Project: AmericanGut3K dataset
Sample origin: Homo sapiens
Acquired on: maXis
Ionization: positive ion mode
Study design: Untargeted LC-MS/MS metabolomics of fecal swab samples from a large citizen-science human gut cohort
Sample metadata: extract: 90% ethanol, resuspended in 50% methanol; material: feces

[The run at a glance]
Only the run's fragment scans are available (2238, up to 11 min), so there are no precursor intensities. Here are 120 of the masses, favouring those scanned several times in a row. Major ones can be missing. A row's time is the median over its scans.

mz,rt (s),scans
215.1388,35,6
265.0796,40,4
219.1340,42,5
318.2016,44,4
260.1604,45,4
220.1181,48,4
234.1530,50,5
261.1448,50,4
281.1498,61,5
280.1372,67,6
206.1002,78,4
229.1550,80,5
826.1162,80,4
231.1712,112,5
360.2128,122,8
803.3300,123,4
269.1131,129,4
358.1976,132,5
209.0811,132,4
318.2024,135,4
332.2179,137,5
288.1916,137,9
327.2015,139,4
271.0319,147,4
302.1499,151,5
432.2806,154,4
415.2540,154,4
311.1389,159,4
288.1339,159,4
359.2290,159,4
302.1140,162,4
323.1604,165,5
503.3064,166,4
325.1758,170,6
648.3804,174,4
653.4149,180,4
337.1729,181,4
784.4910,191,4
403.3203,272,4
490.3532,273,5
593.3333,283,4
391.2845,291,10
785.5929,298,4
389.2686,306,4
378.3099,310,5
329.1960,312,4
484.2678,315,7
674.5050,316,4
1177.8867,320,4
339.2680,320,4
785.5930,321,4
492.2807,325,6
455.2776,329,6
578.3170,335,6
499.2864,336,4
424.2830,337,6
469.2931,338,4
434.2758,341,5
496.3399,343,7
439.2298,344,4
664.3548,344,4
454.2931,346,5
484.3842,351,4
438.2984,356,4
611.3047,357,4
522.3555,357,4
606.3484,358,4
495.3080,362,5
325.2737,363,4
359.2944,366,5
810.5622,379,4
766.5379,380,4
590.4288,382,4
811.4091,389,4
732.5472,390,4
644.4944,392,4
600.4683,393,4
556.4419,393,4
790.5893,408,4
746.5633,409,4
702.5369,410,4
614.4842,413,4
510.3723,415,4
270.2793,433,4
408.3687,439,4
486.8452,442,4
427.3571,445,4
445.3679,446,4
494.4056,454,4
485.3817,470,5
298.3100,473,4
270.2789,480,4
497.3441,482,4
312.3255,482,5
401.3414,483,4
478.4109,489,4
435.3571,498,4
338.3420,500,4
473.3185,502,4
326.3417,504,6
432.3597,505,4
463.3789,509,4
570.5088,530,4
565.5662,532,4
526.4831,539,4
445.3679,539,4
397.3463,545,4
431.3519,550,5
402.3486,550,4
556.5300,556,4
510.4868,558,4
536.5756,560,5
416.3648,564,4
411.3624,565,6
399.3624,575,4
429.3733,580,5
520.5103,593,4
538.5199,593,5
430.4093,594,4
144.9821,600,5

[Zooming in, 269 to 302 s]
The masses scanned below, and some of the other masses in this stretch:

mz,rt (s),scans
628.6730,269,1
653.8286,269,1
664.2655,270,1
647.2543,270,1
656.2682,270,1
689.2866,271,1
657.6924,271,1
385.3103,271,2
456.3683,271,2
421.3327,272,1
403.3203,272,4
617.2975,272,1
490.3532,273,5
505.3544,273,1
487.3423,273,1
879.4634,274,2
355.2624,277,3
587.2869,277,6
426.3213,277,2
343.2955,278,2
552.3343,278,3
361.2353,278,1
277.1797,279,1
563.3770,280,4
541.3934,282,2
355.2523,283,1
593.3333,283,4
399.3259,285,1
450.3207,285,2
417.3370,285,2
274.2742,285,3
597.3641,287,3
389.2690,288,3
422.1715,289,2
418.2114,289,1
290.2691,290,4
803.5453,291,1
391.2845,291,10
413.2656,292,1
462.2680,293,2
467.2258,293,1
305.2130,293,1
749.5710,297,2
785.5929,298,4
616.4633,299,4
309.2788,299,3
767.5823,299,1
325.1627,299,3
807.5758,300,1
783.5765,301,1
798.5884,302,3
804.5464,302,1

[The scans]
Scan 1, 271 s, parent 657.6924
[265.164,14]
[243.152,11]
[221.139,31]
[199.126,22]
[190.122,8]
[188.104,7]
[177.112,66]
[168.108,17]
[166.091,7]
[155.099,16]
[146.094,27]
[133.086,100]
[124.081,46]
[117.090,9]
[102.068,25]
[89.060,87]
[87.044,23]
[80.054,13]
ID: Small ions: 89.060 C4H9O2+, 87.044 C4H7O2+.

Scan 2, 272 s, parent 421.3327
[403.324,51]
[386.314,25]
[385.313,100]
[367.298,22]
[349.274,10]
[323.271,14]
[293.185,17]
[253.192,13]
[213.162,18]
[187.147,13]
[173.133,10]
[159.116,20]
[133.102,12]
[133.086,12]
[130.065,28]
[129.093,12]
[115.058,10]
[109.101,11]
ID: Tentative composition C26H45O4+.

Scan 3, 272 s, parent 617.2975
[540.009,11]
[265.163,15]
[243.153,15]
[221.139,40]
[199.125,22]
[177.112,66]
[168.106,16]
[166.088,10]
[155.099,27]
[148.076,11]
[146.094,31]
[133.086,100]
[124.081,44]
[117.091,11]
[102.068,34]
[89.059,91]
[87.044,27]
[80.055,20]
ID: Tentative composition C34H41N4O7+. This ion alone may not settle the call. Confidence 0.63.
Peaks: 148.076 = C9H10NO+; 117.091 = C6H13O2+; 87.044 = C4H7O2+

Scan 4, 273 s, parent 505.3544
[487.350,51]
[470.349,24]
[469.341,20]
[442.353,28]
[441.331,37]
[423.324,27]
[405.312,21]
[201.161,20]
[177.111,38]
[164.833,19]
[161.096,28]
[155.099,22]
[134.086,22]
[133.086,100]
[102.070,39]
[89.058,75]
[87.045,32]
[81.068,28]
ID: Not annotated.

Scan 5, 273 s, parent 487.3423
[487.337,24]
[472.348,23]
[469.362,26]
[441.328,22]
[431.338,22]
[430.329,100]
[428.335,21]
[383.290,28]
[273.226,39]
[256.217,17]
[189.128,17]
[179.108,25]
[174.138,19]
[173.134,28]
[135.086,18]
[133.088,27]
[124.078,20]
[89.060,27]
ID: Tentative composition C30H47O5+. Some main peaks are unassigned, so the spectrum may be mixed.

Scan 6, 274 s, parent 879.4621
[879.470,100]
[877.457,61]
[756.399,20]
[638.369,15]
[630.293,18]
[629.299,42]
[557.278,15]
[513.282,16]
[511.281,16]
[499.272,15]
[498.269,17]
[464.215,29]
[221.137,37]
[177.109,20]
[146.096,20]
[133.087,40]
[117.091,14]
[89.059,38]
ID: Small ions: 117.091 C6H13O2+, 89.059 C4H9O2+.

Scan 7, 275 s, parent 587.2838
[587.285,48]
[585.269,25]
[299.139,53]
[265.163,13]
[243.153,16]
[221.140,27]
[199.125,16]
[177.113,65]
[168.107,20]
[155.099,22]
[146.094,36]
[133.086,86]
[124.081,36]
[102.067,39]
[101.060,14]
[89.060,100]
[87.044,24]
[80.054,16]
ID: Tentative composition C33H39N4O6+. This scan alone may not settle the call. Confidence 0.75.
Possible structures for C33H38N4O6 [M+H]+ (probability): 10% CC=C1C(=Cc2[nH]c(C=c3[nH]c(=CC4=NC(=O)C(CC)=C4C)c(C)c3CCC(=O)O)c(CCC(=O)O)c2C)N=C(O)C1C; 90% other
Peaks: 587.285 = precursor; 299.139 = C17H19N2O3+; 101.060 = C5H9O2+; 87.044 = C4H7O2+

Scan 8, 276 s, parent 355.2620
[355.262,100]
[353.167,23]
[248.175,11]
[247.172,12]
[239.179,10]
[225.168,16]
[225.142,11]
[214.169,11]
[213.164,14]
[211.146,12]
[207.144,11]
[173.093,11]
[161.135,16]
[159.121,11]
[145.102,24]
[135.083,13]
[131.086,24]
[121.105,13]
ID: Tentative composition C24H35O2+. This scan alone may not settle the call.

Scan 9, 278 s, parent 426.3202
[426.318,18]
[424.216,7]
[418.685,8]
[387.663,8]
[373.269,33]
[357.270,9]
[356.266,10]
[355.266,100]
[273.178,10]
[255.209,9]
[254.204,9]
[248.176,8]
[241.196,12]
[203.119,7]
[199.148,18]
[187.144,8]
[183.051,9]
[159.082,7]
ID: Tentative composition C24H44NO5+.

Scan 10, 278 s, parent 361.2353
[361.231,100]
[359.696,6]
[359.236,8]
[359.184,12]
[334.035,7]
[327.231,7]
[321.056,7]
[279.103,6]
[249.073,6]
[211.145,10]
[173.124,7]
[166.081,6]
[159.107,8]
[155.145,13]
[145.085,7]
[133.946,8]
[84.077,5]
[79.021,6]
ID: Unknown.

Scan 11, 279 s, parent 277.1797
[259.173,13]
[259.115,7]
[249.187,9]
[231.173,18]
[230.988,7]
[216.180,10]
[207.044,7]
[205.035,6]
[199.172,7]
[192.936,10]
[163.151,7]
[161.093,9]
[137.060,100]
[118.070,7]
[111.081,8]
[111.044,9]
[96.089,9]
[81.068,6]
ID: Likely formula C17H24O3 ([M+H]+, ion C17H25O3+). Confidence 0.77.
Possible structures for C17H24O3 [M+H]+ (probability): 19% shogaol, CCCCCC=CC(=O)CCc1ccc(O)c(OC)c1; 3% 1-(3-hydroxy-4-methoxyphenyl)dec-3-en-5-one, CCCCCC(=O)C=CCCc1ccc(OC)c(O)c1; 3% 1-(4-hydroxy-3-methoxyphenyl)-6-methylnon-4-en-3-one, CCCC(C)C=CC(=O)CCc1ccc(O)c(OC)c1; 75% other
Peaks: 231.173 = C16H23O+; 137.060 = C8H9O2+; 111.044 = C6H7O2+

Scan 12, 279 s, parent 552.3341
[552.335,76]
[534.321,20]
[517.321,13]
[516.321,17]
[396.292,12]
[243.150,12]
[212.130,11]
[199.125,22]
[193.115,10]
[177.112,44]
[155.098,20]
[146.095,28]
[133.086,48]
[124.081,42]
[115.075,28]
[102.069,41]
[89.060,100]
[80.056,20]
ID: Small ions: 89.060 C4H9O2+.

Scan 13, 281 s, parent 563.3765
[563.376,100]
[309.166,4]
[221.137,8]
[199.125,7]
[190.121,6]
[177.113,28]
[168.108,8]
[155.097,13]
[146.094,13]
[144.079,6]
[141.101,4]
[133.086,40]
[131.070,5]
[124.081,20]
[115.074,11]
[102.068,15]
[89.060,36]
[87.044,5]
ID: [M+Na]+ of C27H56O10, probably PPG (9), CC(O)COC(C)COC(C)COC(C)COC(C)COC(C)COC(C)COC(C)COC(C)CO. This ion alone may not settle the call. Confidence 0.80.
Peaks: 563.376 = precursor; 221.137 = C10H21O5+; 131.070 = C6H11O3+; 115.074 = C6H11O2+; 89.060 = C4H9O2+ (piece *COC(C)CO); 87.044 = C4H7O2+

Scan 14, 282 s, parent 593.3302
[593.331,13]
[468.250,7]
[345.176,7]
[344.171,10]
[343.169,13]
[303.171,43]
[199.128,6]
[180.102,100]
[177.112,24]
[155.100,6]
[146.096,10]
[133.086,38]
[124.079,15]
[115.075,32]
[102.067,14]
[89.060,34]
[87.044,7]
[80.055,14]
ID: Likely formula C33H44N4O6 ([M+H]+, ion C33H45N4O6+). This scan alone may not settle the call. Confidence 0.79.
Possible structures for C33H44N4O6 [M+H]+ (probability): 34% Urobilinogen, CCC1=C(C)C(Cc2[nH]c(Cc3[nH]c(CC4NC(=O)C(C)=C4CC)c(C)c3CCC(=O)O)c(CCC(=O)O)c2C)NC1=O; 3% CCC1=C(C)C(Cc2[nH]c(Cc3[nH]c(C=C4NC(=O)C(C)C4CC)c(C)c3CCC(=O)O)c(CCC(=O)O)c2C)NC1=O; 63% other
Peaks: 593.331 = precursor; 345.176 = C14H25N4O6+; 343.169 = C24H23O2+; 303.171 = C17H23N2O3+; 180.102 = C10H14NO2+; 146.096 = C10H12N+; 115.075 = C6H11O2+; 87.044 = C4H7O2+

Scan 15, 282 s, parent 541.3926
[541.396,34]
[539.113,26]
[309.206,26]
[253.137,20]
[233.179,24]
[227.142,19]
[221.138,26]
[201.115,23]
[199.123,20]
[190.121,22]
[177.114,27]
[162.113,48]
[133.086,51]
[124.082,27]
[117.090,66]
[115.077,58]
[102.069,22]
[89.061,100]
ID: Elutes with scan 13, and together they fit one molecule, C27H56O10, as [M+Na]+ there and [M+H]+ here. The ion is then C27H57O10+.

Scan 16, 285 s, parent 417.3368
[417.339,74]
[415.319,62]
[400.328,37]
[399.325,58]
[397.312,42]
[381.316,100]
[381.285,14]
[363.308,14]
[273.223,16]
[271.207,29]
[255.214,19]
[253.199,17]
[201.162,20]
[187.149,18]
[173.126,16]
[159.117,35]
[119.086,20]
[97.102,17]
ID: Ranked ion formulas (unconfirmed): C27H45O3+ 0.91. Under C27H45O3+: fragments: 399.325 C27H43O2+, 381.316 C27H41O+, 159.117 C12H15+, 119.086 C9H11+. Mass differences fit H2O to 399.325, 2 H2O to 381.316.

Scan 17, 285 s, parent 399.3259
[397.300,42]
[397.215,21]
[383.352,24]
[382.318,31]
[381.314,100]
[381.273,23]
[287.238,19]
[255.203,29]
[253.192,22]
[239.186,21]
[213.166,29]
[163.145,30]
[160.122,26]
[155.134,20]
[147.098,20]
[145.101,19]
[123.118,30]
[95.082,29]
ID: Mass differences fit H2O to 381.314. Small ions: 145.101 C11H13+.

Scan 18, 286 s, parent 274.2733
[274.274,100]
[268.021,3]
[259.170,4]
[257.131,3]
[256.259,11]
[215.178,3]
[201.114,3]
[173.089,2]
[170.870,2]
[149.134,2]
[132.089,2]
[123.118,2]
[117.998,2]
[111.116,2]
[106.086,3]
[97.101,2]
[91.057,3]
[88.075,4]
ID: Ion formula C16H36NO2+; adduct and structure open. This scan alone may not settle the call.

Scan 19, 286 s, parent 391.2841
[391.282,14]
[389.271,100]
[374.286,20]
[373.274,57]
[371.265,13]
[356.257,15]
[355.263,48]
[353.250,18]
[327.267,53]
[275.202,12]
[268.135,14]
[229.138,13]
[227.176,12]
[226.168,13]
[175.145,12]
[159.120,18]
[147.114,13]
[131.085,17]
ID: Likely formula C24H38O4 ([M+H]+, ion C24H39O4+).

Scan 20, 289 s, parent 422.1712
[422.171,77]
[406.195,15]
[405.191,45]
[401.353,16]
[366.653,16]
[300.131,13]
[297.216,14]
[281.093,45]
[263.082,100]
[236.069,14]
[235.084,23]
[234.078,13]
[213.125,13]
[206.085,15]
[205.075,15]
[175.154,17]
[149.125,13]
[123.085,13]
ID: Tentative composition C23H24N3O5+.

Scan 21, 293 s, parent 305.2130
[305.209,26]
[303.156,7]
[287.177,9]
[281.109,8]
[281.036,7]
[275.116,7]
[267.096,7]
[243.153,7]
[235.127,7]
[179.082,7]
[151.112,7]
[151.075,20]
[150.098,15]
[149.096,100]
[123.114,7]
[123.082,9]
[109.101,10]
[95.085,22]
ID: Small ions: 149.096 C10H13O+, 95.085 C7H11+.

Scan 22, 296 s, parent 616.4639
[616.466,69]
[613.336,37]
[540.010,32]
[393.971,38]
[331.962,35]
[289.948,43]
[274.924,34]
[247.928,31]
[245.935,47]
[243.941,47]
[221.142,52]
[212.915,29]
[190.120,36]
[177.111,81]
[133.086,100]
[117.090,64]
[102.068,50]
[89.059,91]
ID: Tentative composition C30H66NO11+. Some main peaks are unassigned, so the spectrum may be mixed.

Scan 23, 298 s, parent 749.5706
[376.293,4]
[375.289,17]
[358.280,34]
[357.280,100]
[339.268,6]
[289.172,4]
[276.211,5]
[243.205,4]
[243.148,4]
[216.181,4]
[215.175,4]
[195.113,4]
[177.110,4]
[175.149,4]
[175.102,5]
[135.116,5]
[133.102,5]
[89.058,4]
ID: Ion formula C48H77O6+; adduct and structure open. Confidence 0.96.
Peaks: 375.289 = C24H39O3+; 357.280 = C24H37O2+; 339.268 = C24H35O+; 135.116 = C10H15+

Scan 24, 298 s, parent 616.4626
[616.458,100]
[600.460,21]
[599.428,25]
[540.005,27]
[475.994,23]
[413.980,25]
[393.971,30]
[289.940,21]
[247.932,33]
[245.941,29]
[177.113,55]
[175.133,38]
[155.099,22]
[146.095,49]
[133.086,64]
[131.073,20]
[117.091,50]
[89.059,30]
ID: Small ions: 117.091 C6H13O2+.

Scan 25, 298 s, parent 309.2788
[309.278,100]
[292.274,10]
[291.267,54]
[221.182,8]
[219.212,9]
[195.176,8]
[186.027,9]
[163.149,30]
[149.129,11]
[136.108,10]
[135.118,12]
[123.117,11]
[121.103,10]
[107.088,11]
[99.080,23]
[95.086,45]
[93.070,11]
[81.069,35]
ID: Ion formula C20H37O2+; adduct and structure open.

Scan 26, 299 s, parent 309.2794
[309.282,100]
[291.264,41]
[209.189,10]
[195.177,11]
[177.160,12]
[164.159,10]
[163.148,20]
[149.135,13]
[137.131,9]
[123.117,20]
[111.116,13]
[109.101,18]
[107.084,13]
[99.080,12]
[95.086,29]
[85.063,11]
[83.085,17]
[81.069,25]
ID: Small ions: 163.148 C12H19+, 123.117 C9H15+, 111.116 C8H15+, 109.101 C8H13+, 95.086 C7H11+, 83.085 C6H11+, 81.069 C6H9+.

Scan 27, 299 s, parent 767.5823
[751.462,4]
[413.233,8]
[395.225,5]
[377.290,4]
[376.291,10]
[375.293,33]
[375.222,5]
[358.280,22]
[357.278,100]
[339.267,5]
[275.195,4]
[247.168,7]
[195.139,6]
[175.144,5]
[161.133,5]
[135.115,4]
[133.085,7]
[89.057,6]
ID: [M+H]+ of C48H78O7; probably CC(CCC(=O)OC(=O)CCC(C)C1CCC2C3C(O)CC4CC(O)CCC4(C)C3CCC12C)C1CCC2C3C(O)CC4CC(O)CCC4(C)C3CCC12C or a near isomer. Confidence 0.75.
Peaks: 413.233 = C25H33O5+; 377.290 = C20H41O6+; 357.278 = C24H37O2+; 339.267 = C24H35O+; 161.133 = C12H17+

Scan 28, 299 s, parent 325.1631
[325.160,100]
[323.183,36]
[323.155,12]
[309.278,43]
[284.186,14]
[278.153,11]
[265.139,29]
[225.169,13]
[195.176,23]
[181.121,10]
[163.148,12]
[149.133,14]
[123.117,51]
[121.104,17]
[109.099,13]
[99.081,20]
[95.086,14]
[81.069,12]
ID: Small ions: 163.148 C12H19+, 123.117 C9H15+, 81.069 C6H9+.

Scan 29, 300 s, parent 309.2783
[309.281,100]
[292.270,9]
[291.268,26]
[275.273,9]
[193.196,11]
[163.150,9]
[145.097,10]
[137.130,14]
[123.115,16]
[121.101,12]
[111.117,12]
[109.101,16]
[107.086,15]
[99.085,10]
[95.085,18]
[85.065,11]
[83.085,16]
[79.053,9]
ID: Ranked ion formulas (unconfirmed): C20H37O2+ 0.82. Top candidate: [M+H]+ of C20H36O2. Under C20H37O2+: fragments: 291.268 C20H35O+, 121.101 C9H13+, 111.117 C8H15+, 109.101 C8H13+, 107.086 C8H11+, 95.085 C7H11+, 85.065 C5H9O+, 83.085 C6H11+, 79.053 C6H7+. Mass differences fit H2O to 291.268.

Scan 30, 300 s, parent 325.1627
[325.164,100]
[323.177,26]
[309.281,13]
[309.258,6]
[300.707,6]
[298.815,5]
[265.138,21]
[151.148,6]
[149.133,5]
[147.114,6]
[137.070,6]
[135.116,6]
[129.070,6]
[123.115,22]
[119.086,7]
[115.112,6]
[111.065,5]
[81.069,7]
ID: Tentative composition C15H26NaO6+. This scan alone may not settle the call.

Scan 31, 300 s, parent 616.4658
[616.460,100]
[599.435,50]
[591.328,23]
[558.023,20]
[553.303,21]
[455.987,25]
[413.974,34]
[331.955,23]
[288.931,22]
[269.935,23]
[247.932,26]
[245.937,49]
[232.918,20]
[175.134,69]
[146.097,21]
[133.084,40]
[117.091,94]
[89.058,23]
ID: Tentative composition C30H66NO11+. This scan alone may not settle the call. Some main peaks are unassigned, so the spectrum may be mixed.

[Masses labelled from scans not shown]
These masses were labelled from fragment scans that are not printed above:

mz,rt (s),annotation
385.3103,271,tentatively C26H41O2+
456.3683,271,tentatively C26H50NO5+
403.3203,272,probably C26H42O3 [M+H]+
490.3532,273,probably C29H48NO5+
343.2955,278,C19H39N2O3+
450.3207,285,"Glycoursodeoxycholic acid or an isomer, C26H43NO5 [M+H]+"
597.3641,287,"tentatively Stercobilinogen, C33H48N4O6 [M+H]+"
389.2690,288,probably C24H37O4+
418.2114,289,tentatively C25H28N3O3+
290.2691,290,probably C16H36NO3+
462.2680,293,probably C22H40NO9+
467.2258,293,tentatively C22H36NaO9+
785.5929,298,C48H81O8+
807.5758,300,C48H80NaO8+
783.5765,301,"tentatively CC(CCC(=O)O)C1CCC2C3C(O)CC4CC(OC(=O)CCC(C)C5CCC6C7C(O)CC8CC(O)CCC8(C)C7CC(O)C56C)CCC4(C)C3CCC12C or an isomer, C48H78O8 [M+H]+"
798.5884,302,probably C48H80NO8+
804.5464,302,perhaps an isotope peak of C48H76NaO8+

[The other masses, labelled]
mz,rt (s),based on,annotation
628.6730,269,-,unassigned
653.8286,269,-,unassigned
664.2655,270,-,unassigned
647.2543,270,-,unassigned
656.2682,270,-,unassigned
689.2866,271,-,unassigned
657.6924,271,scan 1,unassigned
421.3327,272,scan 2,tentatively C26H45O4+
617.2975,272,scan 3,tentatively C34H41N4O7+
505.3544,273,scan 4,unassigned
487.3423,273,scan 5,tentatively C30H47O5+ (the spectrum may be mixed)
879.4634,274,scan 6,unassigned
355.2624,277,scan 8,tentatively C24H35O2+
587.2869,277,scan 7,tentatively C33H39N4O6+
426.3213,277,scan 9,tentatively C24H44NO5+
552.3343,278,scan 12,unassigned
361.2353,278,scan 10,unassigned
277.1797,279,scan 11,probably C17H24O3 [M+H]+
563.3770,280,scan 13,"likely PPG (9), C27H56O10 [M+Na]+, usually a lab contaminant"
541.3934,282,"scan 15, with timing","probably [M+H]+ of the molecule that gives 563.3770 (likely PPG (9)), usually a lab contaminant"
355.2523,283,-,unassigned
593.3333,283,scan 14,probably C33H44N4O6 [M+H]+
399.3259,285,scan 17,unassigned
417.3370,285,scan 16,unassigned
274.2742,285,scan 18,probably C16H36NO2+
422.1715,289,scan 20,tentatively C23H24N3O5+
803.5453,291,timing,probably [2M+Na]+ of the molecule that gives 391.2845 (C24H38O4)
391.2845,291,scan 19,probably C24H38O4 [M+H]+
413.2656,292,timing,probably [M+Na]+ of the molecule that gives 391.2845 (C24H38O4)
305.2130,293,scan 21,unassigned
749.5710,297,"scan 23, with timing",probably [M+H-H2O]+ of the molecule that gives 767.5823 (C48H78O7)
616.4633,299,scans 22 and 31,tentatively C30H66NO11+ (the spectrum may be mixed)
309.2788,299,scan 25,probably C20H37O2+
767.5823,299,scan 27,"likely CC(CCC(=O)OC(=O)CCC(C)C1CCC2C3C(O)CC4CC(O)CCC4(C)C3CCC12C)C1CCC2C3C(O)CC4CC(O)CCC4(C)C3CCC12C or an isomer, C48H78O7 [M+H]+"
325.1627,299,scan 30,tentatively C15H26NaO6+

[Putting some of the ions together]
- At 280 s, 2 masses probably come from one molecule, likely PPG (9) (C27H56O10), usually a lab contaminant: 563.3770 [M+Na]+ and 541.3934 [M+H]+.
- At 291 s, 3 masses probably come from one molecule, C24H38O4: 391.2845 [M+H]+, 413.2656 [M+Na]+ and 803.5453 [2M+Na]+.
- At 299 s, 2 masses probably come from one molecule, likely CC(CCC(=O)OC(=O)CCC(C)C1CCC2C3C(O)CC4CC(O)CCC4(C)C3CCC12C)C1CCC2C3C(O)CC4CC(O)CCC4(C)C3CCC12C or an isomer (C48H78O7): 767.5823 [M+H]+ and 749.5710 [M+H-H2O]+.